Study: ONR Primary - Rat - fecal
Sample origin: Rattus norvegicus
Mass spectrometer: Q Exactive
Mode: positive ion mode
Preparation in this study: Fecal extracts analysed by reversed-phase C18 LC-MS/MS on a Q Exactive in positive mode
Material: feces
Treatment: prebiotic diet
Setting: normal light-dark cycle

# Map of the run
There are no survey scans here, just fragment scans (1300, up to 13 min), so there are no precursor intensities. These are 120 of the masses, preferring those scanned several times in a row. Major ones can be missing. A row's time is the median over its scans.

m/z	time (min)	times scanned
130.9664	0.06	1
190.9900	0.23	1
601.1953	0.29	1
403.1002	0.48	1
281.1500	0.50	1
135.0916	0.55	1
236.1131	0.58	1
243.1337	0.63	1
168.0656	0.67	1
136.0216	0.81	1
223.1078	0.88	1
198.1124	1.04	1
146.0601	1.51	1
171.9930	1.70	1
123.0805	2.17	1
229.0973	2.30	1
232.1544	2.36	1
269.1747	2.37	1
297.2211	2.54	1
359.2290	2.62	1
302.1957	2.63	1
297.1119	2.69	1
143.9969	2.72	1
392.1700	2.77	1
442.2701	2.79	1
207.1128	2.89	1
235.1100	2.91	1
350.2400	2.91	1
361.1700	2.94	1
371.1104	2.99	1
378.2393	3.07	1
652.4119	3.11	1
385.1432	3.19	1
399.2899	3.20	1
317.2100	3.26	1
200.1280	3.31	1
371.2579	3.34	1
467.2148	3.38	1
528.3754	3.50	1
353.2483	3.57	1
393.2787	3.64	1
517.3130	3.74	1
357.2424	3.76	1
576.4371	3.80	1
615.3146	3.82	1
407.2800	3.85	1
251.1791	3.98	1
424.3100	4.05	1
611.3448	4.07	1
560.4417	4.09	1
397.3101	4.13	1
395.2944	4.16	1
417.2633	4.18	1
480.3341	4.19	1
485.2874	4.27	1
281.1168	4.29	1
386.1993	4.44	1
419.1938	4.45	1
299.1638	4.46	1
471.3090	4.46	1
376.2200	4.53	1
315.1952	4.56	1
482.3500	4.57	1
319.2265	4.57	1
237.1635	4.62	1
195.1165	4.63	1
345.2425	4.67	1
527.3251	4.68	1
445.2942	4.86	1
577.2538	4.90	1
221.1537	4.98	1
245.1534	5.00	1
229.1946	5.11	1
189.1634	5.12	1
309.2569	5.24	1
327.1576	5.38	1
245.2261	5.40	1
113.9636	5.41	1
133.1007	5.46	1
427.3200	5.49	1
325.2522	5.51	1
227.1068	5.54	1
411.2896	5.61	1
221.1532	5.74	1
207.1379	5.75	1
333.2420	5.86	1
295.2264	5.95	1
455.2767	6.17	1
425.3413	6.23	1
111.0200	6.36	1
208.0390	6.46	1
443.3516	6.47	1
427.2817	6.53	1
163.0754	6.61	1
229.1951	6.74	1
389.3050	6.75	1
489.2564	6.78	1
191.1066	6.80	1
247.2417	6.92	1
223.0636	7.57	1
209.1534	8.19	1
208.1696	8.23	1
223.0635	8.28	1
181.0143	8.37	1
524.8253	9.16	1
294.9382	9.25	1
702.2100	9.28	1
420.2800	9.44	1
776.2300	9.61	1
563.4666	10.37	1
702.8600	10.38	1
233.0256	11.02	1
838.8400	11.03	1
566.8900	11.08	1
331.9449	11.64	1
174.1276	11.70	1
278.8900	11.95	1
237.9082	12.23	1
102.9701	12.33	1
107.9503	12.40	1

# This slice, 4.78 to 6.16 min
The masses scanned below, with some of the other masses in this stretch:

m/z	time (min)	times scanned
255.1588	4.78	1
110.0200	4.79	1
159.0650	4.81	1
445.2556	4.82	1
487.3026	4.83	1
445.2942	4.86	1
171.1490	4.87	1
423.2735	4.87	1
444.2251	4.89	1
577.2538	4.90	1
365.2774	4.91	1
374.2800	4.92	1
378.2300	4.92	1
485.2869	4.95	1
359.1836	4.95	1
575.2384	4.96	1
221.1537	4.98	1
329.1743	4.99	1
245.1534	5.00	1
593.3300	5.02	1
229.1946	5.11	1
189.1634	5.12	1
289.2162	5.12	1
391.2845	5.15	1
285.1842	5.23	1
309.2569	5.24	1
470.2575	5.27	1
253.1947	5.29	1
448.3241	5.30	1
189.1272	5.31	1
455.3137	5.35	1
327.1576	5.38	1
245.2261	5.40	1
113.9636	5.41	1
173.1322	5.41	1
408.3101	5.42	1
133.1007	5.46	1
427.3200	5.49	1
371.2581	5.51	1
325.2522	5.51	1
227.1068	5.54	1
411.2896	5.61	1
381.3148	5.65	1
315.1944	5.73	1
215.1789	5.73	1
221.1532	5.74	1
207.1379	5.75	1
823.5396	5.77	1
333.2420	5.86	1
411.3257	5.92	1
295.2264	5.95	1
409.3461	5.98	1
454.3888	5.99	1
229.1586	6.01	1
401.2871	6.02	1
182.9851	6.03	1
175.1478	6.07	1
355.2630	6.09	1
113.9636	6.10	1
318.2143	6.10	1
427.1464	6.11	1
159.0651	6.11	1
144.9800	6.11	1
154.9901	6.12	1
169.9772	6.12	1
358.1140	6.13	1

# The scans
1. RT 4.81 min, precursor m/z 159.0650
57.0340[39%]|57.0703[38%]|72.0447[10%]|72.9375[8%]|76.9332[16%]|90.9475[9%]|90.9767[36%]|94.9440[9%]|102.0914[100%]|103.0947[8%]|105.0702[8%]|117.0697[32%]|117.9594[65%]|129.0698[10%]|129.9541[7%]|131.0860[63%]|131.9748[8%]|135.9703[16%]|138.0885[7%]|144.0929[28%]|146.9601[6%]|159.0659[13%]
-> Best ion formula, uncertain: C7H11O4+. This spectrum alone may not be enough to confirm it.

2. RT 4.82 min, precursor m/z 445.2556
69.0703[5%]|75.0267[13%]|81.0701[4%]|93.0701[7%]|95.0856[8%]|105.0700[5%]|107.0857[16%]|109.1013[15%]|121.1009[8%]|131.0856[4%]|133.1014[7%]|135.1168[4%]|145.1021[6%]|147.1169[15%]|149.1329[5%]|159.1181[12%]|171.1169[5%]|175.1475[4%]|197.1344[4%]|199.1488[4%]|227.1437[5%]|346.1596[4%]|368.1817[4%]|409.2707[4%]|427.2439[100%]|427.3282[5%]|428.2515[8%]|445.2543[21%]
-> C24H38NaO6+; most likely C24H38O6 as [M+Na]+. No structure assigned.

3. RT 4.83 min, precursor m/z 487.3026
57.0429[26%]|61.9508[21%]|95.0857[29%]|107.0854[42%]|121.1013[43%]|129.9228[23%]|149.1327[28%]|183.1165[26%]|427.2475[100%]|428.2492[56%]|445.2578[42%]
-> Best ion formula, uncertain: C27H44NaO6+.
Structure candidates for C27H44O6 [M+Na]+, most likely first: 0.19 Periplocoside N, CC1OC(OC(C)C2(O)CCC3C4CC=C5CC(O)CCC5(C)C4CCC32C)CC(O)C1O; 0.81 none of these
Annotated peaks: 445.2578 = C24H38NaO6+; 427.2475 = C24H36NaO5+; 183.1165 = C14H15+; 149.1327 = C11H17+; 121.1013 = C9H13+; 107.0854 = C8H11+; 95.0857 = C7H11+

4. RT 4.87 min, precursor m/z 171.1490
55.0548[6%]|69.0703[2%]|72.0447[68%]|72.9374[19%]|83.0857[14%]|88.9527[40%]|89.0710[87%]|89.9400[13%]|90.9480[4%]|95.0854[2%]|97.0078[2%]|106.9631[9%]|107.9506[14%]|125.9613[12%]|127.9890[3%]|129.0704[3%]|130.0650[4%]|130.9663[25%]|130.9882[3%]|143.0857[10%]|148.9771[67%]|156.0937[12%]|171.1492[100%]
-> The ion is C9H19N2O+.

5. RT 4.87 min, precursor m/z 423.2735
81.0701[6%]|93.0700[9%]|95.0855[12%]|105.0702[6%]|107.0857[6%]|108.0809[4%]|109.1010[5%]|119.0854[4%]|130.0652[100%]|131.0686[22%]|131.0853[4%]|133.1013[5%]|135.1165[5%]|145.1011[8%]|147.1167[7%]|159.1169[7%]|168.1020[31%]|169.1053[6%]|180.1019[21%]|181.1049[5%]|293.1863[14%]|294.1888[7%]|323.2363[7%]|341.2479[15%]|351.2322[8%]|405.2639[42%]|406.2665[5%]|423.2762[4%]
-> Comes out with scan 2, and the two masses fit one molecule, C24H38O6, as [M+Na]+ there and [M+H]+ here. The ion is then C24H39O6+.

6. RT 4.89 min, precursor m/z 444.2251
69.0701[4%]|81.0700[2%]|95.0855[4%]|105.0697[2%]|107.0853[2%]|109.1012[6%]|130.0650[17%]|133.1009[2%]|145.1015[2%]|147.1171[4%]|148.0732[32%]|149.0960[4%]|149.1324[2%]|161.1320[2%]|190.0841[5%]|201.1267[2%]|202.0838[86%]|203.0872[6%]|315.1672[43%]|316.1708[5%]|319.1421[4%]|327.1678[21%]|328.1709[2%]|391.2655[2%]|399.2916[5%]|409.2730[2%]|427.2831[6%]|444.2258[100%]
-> Best ion formula, uncertain: C25H31N3NaO3+. A better scan would help confirm this.
Annotated peaks: 444.2258 = C25H31N3NaO3+ (precursor); 327.1678 = C17H24N2NaO3+; 319.1421 = C18H20N2NaO2+; 315.1672 = C16H24N2NaO3+; 202.0838 = C10H13NNaO2+; 190.0841 = C9H13NNaO2+; 149.0960 = C10H13O+; 148.0732 = C7H11NNaO+; 147.1171 = C11H15+; 130.0650 = C9H8N+; 109.1012 = C8H13+; 95.0855 = C7H11+; 69.0701 = C5H9+

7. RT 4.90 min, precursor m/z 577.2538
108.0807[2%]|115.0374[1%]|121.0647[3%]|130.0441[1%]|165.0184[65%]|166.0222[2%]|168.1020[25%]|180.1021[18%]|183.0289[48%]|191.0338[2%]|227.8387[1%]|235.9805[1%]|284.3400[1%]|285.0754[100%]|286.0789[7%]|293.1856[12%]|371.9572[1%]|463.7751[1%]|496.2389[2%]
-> Candidate ion formulas, none certain: C32H37N2O8+ 0.22.

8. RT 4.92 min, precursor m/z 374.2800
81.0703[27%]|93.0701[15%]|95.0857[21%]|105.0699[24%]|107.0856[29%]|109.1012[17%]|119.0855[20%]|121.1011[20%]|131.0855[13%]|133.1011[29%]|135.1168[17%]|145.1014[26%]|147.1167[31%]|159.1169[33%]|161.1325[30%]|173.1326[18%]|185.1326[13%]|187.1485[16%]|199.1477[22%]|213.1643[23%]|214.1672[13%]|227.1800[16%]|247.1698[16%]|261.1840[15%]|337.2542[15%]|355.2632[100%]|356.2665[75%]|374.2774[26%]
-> Fragments with one fitting formula: 173.1326 C13H17+, 161.1325 C12H17+, 159.1169 C12H15+, 147.1167 C11H15+, 145.1014 C11H13+, 135.1168 C10H15+, 133.1011 C10H13+, 131.0855 C10H11+, 121.1011 C9H13+, 119.0855 C9H11+, 109.1012 C8H13+, 107.0856 C8H11+, 105.0699 C8H9+, 95.0857 C7H11+, 93.0701 C7H9+, 81.0703 C6H9+.

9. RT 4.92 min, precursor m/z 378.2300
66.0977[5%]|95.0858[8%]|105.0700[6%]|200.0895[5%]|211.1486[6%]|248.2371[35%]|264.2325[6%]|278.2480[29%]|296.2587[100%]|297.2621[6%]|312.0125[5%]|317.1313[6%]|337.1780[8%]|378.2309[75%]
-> Fragments with one fitting formula: 105.0700 C8H9+, 95.0858 C7H11+. Candidate ion formulas, none certain: C18H36NO5S+ 0.34.

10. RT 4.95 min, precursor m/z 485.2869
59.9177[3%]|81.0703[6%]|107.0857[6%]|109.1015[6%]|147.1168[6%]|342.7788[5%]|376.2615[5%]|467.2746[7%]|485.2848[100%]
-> Best ion formula, uncertain: C27H42NaO6+. A better scan would help confirm this.
Annotated peaks: 485.2848 = C27H42NaO6+ (precursor); 376.2615 = C23H36O4+•; 147.1168 = C11H15+; 109.1015 = C8H13+; 107.0857 = C8H11+; 81.0703 = C6H9+

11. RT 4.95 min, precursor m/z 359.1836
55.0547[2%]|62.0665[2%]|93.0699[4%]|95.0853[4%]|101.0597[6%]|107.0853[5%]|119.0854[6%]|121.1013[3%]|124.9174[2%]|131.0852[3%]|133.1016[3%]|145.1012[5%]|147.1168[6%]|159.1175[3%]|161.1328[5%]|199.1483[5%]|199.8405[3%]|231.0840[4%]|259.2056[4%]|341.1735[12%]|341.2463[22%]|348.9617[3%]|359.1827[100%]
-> Mass differences fit H2O to 341.1735. Fragments with one fitting formula: 161.1328 C12H17+, 159.1175 C12H15+, 147.1168 C11H15+, 145.1012 C11H13+, 133.1016 C10H13+, 131.0852 C10H11+, 121.1013 C9H13+, 119.0854 C9H11+, 107.0853 C8H11+, 101.0597 C5H9O2+, 95.0853 C7H11+, 93.0699 C7H9+, 55.0547 C4H7+.

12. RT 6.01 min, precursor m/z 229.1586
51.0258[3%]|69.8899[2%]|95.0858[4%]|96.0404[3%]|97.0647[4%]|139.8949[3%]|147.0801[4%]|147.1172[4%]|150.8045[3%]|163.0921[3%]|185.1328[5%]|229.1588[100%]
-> Best ion formula, uncertain: C16H21O+.
Structure candidates for C16H20O [M+H]+, most likely first: 0.12 CC12CCC(C1)C1(C)Oc3ccccc3C21C; 0.88 none of these
Annotated peaks: 229.1588 = C16H21O+ (precursor); 185.1328 = C14H17+; 147.1172 = C11H15+; 147.0801 = C10H11O+; 97.0647 = C6H9O+; 95.0858 = C7H11+

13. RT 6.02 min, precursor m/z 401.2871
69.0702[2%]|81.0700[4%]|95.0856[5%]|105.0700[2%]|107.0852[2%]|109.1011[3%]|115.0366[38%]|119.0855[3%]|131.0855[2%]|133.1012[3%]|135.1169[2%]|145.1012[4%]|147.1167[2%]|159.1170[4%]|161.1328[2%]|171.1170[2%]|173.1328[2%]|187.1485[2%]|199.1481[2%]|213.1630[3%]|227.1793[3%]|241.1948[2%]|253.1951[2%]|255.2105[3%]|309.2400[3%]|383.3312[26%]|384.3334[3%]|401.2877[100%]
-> C20H42NaO6+; most likely C20H42O6 as [M+Na]+. No structure assigned. A better scan would help confirm this.
Annotated peaks: 401.2877 = C20H42NaO6+ (precursor); 309.2400 = C17H34NaO3+; 213.1630 = C16H21+; 199.1481 = C15H19+; 187.1485 = C14H19+; 173.1328 = C13H17+; 171.1170 = C13H15+; 161.1328 = C12H17+; 159.1170 = C12H15+; 147.1167 = C11H15+; 145.1012 = C11H13+; 135.1169 = C10H15+; 133.1012 = C10H13+; 131.0855 = C10H11+; 119.0855 = C9H11+; 115.0366 = C3H8NaO3+; 109.1011 = C8H13+; 107.0852 = C8H11+; 105.0700 = C8H9+; 95.0856 = C7H11+; 81.0700 = C6H9+; 69.0702 = C5H9+

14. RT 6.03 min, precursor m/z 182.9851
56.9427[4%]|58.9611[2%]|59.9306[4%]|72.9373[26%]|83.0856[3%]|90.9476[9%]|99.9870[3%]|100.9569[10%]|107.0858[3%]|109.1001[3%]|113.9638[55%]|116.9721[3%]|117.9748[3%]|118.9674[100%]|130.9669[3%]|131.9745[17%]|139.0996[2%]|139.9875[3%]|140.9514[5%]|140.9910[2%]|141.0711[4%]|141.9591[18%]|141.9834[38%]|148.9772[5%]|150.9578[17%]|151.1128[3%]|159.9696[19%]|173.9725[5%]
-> Likely inorganic or metal-containing ion.

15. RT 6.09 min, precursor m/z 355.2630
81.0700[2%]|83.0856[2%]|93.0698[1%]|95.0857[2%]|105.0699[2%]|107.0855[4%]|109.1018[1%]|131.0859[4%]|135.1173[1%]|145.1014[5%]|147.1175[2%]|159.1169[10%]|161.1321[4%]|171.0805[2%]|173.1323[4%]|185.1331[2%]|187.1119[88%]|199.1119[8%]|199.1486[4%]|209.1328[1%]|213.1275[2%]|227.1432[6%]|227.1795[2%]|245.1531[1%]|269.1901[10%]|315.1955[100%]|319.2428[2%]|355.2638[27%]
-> C24H35O2+; most likely C24H38O4 as [M+H-2H2O]+. No structure assigned. A better scan would help confirm this.
Annotated peaks: 355.2638 = C24H35O2+ (precursor); 269.1901 = C19H25O+; 227.1432 = C16H19O+; 199.1119 = C14H15O+; 187.1119 = C13H15O+; 159.1169 = C12H15+; 145.1014 = C11H13+; 131.0859 = C10H11+

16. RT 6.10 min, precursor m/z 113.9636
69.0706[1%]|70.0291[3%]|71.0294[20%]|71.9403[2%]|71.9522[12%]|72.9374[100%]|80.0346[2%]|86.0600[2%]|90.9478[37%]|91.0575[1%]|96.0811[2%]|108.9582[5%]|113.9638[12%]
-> Probably not a sample metabolite as such: iron adduct ion, FeC2H4NO+.

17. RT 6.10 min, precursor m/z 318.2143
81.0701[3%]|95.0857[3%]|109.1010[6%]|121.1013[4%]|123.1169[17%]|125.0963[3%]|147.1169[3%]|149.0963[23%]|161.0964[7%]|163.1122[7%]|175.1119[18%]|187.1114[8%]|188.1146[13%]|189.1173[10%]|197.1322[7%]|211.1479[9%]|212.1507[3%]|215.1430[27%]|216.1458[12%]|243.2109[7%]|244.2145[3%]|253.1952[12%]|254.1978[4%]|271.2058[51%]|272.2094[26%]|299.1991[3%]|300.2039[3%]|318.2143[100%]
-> C20H29O3+; most likely C20H28O3 as [M+H]+. No structure assigned. The selected precursor is its M+1 isotope peak.

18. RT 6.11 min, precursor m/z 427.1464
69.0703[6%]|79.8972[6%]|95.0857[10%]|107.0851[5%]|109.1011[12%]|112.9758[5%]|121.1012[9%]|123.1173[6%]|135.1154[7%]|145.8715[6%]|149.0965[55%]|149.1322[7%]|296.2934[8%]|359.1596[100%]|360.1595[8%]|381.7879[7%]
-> Fragments with one fitting formula: 149.1322 C11H17+, 149.0965 C10H13O+, 123.1173 C9H15+, 121.1012 C9H13+, 109.1011 C8H13+, 107.0851 C8H11+, 95.0857 C7H11+, 69.0703 C5H9+. Candidate ion formulas, none certain: C20H24N2NaO7+ 0.08.

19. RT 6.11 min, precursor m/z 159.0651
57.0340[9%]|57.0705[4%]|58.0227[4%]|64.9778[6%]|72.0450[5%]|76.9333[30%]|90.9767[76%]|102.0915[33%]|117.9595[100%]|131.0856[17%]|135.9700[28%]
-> Likely inorganic or metal-containing ion.

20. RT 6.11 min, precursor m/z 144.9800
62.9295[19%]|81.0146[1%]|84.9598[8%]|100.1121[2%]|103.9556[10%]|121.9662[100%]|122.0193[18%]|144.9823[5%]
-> Likely inorganic or metal-containing ion.

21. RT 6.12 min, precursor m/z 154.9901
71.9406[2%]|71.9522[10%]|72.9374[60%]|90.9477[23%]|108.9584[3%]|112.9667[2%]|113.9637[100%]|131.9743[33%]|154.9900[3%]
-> Likely inorganic or metal-containing ion.

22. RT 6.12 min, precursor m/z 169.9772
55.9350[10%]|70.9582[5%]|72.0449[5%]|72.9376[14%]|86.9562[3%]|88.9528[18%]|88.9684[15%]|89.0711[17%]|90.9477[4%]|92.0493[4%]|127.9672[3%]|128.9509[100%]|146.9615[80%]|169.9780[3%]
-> Likely inorganic or metal-containing ion.

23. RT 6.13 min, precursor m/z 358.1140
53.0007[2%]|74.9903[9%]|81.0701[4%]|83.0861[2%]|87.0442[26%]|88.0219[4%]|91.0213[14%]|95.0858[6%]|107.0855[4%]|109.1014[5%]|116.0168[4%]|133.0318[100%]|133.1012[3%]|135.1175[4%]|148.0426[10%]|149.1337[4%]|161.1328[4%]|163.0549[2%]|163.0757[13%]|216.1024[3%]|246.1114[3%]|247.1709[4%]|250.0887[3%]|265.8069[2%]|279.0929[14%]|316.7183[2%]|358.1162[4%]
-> Best ion formula, uncertain: C16H24NO4S2+.
Annotated peaks: 358.1162 = C16H24NO4S2+ (precursor); 279.0929 = C14H17NO3S+•; 163.0757 = C10H11O2+; 148.0426 = C5H10NO2S+; 133.0318 = C5H9O2S+; 116.0168 = C4H6NOS+; 109.1014 = C8H13+; 107.0855 = C8H11+; 95.0858 = C7H11+; 91.0213 = C3H7OS+; 87.0442 = C4H7O2+; 81.0701 = C6H9+; 74.9903 = C2H3OS+

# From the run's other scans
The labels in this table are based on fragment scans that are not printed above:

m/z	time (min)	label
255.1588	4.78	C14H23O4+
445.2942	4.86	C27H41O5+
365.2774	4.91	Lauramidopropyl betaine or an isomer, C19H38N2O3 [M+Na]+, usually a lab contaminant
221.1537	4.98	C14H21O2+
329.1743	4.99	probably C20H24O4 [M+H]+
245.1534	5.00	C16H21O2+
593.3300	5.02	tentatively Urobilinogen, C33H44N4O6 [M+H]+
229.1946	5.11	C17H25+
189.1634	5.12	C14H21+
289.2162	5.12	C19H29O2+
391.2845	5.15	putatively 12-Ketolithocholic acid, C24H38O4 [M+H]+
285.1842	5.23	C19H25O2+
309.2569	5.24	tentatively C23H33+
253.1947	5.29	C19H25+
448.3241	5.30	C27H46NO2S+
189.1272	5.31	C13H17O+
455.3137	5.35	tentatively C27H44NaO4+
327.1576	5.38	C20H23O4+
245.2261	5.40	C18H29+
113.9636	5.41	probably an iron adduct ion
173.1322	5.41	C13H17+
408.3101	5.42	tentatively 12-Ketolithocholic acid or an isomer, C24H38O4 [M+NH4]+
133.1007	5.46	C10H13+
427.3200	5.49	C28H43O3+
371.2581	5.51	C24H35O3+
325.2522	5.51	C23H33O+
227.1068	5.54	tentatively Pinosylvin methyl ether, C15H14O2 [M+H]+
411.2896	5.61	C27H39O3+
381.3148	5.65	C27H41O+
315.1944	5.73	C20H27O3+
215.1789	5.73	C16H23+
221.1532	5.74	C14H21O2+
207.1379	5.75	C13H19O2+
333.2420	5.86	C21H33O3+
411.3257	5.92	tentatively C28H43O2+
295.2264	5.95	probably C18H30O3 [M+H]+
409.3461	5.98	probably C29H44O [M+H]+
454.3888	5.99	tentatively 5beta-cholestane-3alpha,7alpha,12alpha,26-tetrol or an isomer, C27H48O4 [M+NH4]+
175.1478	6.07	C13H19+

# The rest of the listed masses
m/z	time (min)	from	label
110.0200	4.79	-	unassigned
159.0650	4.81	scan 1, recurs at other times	tentatively C7H11O4+ (perhaps background, or a peak's tail)
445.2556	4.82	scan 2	probably C24H38O6 [M+Na]+
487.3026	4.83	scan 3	tentatively C27H44NaO6+
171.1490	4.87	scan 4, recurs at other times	probably C9H19N2O+ (perhaps background, or a peak's tail)
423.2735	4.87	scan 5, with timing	probably [M+H]+ of the molecule that gives 445.2556 (C24H38O6)
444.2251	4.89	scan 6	tentatively C25H31N3NaO3+
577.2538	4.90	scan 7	unassigned
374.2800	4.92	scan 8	unassigned
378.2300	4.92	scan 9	unassigned
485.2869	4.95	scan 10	tentatively C27H42NaO6+
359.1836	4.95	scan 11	unassigned
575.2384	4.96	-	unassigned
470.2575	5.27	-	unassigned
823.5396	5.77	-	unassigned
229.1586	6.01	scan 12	tentatively C16H21O+
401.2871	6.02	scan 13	probably C20H42O6 [M+Na]+
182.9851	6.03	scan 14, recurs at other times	probably an inorganic or metal-containing ion (perhaps background, or a peak's tail)
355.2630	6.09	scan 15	probably C24H38O4 [M+H-2H2O]+
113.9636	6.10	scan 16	probably an iron adduct ion
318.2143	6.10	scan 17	perhaps an isotope peak of C20H29O3+
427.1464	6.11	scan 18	unassigned
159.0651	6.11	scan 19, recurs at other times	probably an inorganic or metal-containing ion (perhaps background, or a peak's tail)
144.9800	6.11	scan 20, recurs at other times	probably an inorganic or metal-containing ion (perhaps background, or a peak's tail)
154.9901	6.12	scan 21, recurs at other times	probably an inorganic or metal-containing ion (perhaps background, or a peak's tail)
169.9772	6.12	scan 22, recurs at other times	probably an inorganic or metal-containing ion (perhaps background, or a peak's tail)
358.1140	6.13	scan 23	tentatively C16H24NO4S2+

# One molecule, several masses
- At 4.82 min, 2 masses probably come from one molecule, C24H38O6: 445.2556 [M+Na]+ and 423.2735 [M+H]+.